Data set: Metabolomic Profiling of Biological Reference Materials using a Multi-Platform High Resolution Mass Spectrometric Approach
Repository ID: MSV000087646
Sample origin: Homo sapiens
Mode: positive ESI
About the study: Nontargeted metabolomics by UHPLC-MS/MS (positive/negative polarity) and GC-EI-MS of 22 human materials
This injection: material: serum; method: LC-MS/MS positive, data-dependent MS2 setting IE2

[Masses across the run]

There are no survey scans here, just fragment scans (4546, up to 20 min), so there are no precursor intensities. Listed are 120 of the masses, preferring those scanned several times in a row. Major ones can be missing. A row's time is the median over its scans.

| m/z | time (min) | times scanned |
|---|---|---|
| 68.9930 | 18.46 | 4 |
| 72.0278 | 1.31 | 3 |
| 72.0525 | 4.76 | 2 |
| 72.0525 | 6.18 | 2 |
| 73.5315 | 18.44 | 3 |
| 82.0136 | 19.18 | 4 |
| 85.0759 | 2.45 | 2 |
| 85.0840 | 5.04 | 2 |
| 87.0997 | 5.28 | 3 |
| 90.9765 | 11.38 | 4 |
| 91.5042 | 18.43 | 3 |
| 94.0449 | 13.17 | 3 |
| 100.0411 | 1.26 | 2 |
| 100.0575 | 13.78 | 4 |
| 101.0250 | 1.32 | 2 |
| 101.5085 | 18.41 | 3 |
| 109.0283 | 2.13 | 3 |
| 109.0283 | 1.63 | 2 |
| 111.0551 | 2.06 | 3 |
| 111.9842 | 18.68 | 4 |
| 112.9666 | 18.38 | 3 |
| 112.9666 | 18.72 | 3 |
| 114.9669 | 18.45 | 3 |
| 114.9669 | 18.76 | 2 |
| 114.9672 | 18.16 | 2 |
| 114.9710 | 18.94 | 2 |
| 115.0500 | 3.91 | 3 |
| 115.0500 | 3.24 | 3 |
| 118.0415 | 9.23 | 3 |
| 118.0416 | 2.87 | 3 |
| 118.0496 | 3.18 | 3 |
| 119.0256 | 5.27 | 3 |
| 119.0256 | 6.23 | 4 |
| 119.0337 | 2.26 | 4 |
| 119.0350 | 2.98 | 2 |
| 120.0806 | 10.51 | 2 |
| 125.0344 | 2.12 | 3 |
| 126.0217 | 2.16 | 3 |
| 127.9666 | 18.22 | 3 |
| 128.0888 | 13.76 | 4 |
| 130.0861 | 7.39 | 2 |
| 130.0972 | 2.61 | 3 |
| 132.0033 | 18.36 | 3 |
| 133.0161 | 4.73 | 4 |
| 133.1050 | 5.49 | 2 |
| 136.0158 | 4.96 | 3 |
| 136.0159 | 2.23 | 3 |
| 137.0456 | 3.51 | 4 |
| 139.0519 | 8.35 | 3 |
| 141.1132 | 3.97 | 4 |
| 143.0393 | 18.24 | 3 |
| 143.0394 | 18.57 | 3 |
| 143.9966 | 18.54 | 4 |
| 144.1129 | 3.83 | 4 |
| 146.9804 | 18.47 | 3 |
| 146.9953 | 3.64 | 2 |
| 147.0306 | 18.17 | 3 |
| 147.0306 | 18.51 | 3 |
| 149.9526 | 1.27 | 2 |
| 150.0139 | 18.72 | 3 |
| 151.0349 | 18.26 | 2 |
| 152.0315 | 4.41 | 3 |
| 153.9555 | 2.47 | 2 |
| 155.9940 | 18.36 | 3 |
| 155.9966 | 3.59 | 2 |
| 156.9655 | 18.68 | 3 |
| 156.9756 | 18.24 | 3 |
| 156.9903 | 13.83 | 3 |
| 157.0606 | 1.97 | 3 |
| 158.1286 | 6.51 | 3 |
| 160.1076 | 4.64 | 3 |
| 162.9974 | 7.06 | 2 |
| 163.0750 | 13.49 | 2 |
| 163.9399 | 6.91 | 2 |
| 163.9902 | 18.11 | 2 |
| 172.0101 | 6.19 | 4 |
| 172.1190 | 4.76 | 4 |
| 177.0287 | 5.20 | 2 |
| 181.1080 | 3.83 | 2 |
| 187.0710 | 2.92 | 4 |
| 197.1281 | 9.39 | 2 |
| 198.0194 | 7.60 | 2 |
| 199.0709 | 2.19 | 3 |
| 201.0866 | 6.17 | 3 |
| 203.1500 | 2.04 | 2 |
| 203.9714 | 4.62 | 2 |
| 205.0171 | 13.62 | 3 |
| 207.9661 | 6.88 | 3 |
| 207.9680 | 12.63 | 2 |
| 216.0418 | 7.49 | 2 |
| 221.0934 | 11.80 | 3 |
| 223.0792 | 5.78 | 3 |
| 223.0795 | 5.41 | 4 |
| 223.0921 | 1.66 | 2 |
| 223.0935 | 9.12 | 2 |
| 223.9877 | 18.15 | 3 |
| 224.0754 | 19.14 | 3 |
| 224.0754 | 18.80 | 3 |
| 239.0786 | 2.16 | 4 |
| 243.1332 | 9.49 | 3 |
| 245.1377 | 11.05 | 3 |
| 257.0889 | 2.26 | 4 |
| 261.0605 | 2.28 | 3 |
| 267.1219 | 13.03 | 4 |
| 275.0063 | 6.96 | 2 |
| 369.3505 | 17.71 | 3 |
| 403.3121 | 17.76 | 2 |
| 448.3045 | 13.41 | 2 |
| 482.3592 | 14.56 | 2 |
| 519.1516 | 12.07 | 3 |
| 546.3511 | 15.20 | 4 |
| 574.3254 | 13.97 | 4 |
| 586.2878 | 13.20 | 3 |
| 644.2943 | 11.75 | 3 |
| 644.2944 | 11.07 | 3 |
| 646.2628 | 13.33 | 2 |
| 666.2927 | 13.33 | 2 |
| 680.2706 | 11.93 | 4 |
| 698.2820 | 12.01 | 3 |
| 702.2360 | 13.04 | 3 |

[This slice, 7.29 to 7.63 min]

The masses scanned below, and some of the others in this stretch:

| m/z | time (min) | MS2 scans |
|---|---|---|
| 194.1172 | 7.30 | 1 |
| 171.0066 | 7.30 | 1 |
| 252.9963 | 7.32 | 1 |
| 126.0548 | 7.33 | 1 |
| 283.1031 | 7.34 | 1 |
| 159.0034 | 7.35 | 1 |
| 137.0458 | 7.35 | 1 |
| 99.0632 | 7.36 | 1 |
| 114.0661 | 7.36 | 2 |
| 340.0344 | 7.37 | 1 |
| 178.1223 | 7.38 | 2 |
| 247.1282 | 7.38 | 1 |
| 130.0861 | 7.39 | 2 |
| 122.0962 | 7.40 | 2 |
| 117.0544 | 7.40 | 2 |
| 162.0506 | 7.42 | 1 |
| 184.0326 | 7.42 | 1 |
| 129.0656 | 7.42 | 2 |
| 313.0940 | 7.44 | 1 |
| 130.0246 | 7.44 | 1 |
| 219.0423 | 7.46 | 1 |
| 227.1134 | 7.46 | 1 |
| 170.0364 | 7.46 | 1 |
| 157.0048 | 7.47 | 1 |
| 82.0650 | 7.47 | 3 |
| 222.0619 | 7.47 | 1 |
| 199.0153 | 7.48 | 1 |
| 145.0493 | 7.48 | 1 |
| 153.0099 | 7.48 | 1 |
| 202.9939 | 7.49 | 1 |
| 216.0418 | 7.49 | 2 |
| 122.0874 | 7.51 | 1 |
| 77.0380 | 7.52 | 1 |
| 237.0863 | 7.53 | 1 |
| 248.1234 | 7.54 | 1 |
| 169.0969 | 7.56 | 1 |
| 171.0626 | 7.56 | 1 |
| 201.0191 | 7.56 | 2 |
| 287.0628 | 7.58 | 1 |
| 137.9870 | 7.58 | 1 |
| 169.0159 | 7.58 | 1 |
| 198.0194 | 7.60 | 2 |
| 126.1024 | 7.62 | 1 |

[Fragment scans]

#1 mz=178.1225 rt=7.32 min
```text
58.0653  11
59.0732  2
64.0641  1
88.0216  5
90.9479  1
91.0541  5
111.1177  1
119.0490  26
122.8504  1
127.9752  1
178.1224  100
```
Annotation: Composition C11H16NO+; not identified further.
Chance of each structure for C11H16NO [M]+: (3-formylphenyl)methyl-trimethylazanium, C[N+](C)(C)Cc1cccc(C=O)c1, p=0.34; (2-formylphenyl)methyl-trimethylazanium, C[N+](C)(C)Cc1ccccc1C=O, p=0.27; trimethyl(phenacyl)azanium, C[N+](C)(C)CC(=O)c1ccccc1, p=0.16; (4-formylphenyl)methyl-trimethylazanium, C[N+](C)(C)Cc1ccc(C=O)cc1, p=0.04; none of these, p=0.19

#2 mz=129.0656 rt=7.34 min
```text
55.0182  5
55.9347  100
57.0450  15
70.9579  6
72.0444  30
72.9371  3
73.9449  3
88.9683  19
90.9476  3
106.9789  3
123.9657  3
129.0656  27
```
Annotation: Best ion formula, uncertain: C5H9N2O2+.

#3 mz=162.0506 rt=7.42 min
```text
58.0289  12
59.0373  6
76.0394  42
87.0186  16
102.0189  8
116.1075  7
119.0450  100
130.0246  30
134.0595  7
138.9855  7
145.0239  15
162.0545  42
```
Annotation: Likely formula C4H7N3O4 ([M+H]+, ion C4H8N3O4+). Class: Carboxylic acids and derivatives.
Chance of each structure for C4H7N3O4 [M+H]+: methyl N-(carbamoylcarbamoyl)carbamate, COC(=O)NC(=O)NC(N)=O, p=0.24; 2-(carbamoylcarbamoylamino)acetic acid, NC(=O)NC(=O)NCC(=O)O, p=0.04; none of these, p=0.72

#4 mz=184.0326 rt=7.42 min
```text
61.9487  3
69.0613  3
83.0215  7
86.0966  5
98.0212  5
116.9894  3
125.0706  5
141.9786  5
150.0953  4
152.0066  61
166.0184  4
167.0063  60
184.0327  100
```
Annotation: Appears at about the same time as scan 3, and together they fit one molecule, C4H7N3O4, as [M+H]+ there and [M+Na]+ here. Neutral losses: NH3 to 167.0063, CH4O to 152.0066. [M+Na]+ of C4H7N3O4; best candidate, uncertain: methyl N-(carbamoylcarbamoyl)carbamate, COC(=O)NC(=O)NC(N)=O. Class: Carboxylic acids and derivatives.
Chance of each structure for C4H7N3O4 [M+Na]+: methyl N-(carbamoylcarbamoyl)carbamate, COC(=O)NC(=O)NC(N)=O, p=0.56; none of these, p=0.44

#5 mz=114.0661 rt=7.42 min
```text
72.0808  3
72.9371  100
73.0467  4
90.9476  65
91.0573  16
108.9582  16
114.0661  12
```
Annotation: Best ion formula, uncertain: C4H8N3O+. The call may need more than this one scan. Much of the strong signal is not assigned to this ion.

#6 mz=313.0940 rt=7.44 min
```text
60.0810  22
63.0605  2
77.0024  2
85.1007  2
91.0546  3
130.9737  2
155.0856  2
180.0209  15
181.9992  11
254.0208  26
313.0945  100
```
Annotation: Neutral losses: C3H9N to 254.0208. Small ions: 155.0856 C12H11+, 91.0546 C7H7+, 85.1007 C6H13+, 60.0810 C3H10N+. Candidate ion formulas, none certain: C13H18N2O5P+ 0.10. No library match.

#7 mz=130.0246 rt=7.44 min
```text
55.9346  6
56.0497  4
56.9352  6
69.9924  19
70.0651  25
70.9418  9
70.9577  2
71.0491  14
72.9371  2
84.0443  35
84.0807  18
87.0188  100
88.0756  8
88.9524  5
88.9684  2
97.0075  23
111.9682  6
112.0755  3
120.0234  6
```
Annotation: Likely formula C3H3N3O3 ([M+H]+, ion C3H4N3O3+). Class: Triazines.
Chance of each structure for C3H3N3O3 [M+H]+: Cyanuric acid, Oc1nc(O)nc(O)n1, p=0.21; none of these, p=0.79

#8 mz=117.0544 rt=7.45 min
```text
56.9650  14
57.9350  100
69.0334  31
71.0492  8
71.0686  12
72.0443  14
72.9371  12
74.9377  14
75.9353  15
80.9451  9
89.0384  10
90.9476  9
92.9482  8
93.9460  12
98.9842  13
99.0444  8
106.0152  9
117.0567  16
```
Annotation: Likely formula C5H8O3 ([M+H]+, ion C5H9O3+).

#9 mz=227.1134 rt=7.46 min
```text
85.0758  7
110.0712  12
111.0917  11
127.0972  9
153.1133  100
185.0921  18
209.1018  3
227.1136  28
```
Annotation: Likely formula C9H14N4O3 ([M+H]+, ion C9H15N4O3+).

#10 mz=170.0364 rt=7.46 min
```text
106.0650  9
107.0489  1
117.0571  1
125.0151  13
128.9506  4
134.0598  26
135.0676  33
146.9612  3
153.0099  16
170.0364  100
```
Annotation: Composition C8H9ClNO+; not identified further. Possibly formed in the source.

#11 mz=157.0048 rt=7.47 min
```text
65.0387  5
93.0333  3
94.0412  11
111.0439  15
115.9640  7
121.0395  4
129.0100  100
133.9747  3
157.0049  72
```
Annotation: Likely formula C7H5ClO2 ([M+H]+, ion C7H6ClO2+).

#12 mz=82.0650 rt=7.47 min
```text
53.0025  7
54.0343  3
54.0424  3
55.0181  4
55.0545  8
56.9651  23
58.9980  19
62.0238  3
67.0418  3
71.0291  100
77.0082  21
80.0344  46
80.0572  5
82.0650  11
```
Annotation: Composition C5H8N+; not identified further. This ion alone may not settle the call. Much of the strong signal is not assigned to this ion.

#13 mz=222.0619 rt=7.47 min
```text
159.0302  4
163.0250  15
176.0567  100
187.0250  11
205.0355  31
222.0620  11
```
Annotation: C8H8N5O3+ fits the precursor's mass; [M+H]+ of C8H7N5O3. Structure not assigned.

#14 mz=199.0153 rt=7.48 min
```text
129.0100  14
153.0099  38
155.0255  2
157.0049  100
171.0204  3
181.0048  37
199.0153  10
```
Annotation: Composition C9H8ClO3+; not identified further.

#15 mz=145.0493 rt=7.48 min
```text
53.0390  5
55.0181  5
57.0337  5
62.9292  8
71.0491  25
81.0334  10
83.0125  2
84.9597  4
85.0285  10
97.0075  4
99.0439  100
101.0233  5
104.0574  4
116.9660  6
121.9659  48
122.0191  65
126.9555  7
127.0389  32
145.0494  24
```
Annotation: Composition C6H9O4+; not identified further.

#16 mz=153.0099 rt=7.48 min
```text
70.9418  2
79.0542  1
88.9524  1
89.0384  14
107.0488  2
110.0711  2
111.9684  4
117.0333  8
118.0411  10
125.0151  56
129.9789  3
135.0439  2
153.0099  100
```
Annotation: Composition C8H6ClO+; not identified further.
Chance of each structure for C8H5ClO [M+H]+: 2-chloro-5-ethynylphenol, C#Cc1ccc(Cl)c(O)c1, p=0.05; 5-chloro-1-benzofuran, Clc1ccc2occc2c1, p=0.05; none of these, p=0.90

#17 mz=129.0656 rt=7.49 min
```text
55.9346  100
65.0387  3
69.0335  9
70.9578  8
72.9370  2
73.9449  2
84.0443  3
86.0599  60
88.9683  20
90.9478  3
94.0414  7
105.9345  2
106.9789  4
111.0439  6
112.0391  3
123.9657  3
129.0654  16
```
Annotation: Neutral losses: HNCO to 86.0599. Composition C5H9N2O2+; not identified further.

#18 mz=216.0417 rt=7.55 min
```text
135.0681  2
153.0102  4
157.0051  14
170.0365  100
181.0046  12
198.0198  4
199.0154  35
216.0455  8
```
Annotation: Neutral formula C9H10ClNO3 ([M+H]+); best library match 3-Chlorotyrosine, SMILES NC(Cc1ccc(O)c(Cl)c1)C(=O)O. Class: Organic acids and derivatives > Carboxylic acids and derivatives.

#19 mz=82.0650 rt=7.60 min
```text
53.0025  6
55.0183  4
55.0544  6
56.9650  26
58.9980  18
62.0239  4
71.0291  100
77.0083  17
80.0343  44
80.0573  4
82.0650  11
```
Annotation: Composition C5H8N+; not identified further. This ion alone may not settle the call. Much of the strong signal is not assigned to this ion.

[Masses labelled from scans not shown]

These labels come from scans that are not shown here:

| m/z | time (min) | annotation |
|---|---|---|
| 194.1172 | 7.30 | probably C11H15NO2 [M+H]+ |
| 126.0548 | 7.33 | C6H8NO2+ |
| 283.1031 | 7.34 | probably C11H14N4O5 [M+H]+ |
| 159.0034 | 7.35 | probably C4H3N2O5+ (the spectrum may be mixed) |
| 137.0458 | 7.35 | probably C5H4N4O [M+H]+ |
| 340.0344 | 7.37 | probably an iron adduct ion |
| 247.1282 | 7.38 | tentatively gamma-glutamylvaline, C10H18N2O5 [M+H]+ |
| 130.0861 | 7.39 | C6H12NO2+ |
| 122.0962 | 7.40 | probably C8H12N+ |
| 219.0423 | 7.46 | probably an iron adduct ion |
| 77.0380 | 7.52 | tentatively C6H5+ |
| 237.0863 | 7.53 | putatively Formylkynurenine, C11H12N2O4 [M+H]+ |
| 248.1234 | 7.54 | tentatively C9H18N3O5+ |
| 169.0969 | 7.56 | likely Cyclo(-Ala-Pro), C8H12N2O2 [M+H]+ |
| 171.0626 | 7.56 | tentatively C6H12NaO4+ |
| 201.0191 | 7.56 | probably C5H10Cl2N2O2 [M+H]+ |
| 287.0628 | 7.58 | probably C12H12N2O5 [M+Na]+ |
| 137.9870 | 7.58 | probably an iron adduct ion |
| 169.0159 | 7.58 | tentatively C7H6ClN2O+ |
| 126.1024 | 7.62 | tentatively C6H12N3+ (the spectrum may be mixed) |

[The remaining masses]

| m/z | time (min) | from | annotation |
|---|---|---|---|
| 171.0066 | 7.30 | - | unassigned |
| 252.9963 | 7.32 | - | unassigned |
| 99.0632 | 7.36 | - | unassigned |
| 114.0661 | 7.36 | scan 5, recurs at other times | tentatively C4H8N3O+ (the spectrum may be mixed) (perhaps background, or a peak's tail) |
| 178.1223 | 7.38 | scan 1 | C11H16NO+ |
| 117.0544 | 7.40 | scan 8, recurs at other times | probably C5H8O3 [M+H]+ (perhaps background, or a peak's tail) |
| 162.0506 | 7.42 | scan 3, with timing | probably [M+H]+ of the molecule that gives 184.0326 (tentatively methyl N-(carbamoylcarbamoyl)carbamate) |
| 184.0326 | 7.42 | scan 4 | tentatively methyl N-(carbamoylcarbamoyl)carbamate, C4H7N3O4 [M+Na]+ |
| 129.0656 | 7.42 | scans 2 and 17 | tentatively C5H9N2O2+ |
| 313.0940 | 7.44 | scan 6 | unassigned |
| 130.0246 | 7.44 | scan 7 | probably C3H3N3O3 [M+H]+ |
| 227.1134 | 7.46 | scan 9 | probably C9H14N4O3 [M+H]+ |
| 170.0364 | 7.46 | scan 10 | C8H9ClNO+ |
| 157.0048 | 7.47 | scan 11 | probably C7H5ClO2 [M+H]+ |
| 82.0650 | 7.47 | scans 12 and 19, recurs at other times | probably C5H8N+ (the spectrum may be mixed) (perhaps background, or a peak's tail) |
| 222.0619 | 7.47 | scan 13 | probably C8H7N5O3 [M+H]+ |
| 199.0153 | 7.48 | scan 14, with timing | probably [M+H-NH3]+ of the molecule that gives 216.0418 (putatively 3-Chlorotyrosine) |
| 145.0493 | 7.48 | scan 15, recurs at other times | C6H9O4+ (perhaps background, or a peak's tail) |
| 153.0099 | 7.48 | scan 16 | C8H6ClO+ |
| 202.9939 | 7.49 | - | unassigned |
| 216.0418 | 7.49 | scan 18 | putatively 3-Chlorotyrosine, C9H10ClNO3 [M+H]+ |
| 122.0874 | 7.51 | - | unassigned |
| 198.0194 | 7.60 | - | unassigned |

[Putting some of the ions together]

- At 7.42 min, 2 masses probably come from one molecule, tentatively methyl N-(carbamoylcarbamoyl)carbamate (C4H7N3O4): 184.0326 [M+Na]+ and 162.0506 [M+H]+.
- At 7.49 min, 2 masses probably come from one molecule, putatively 3-Chlorotyrosine (C9H10ClNO3): 216.0418 [M+H]+ and 199.0153 [M+H-NH3]+.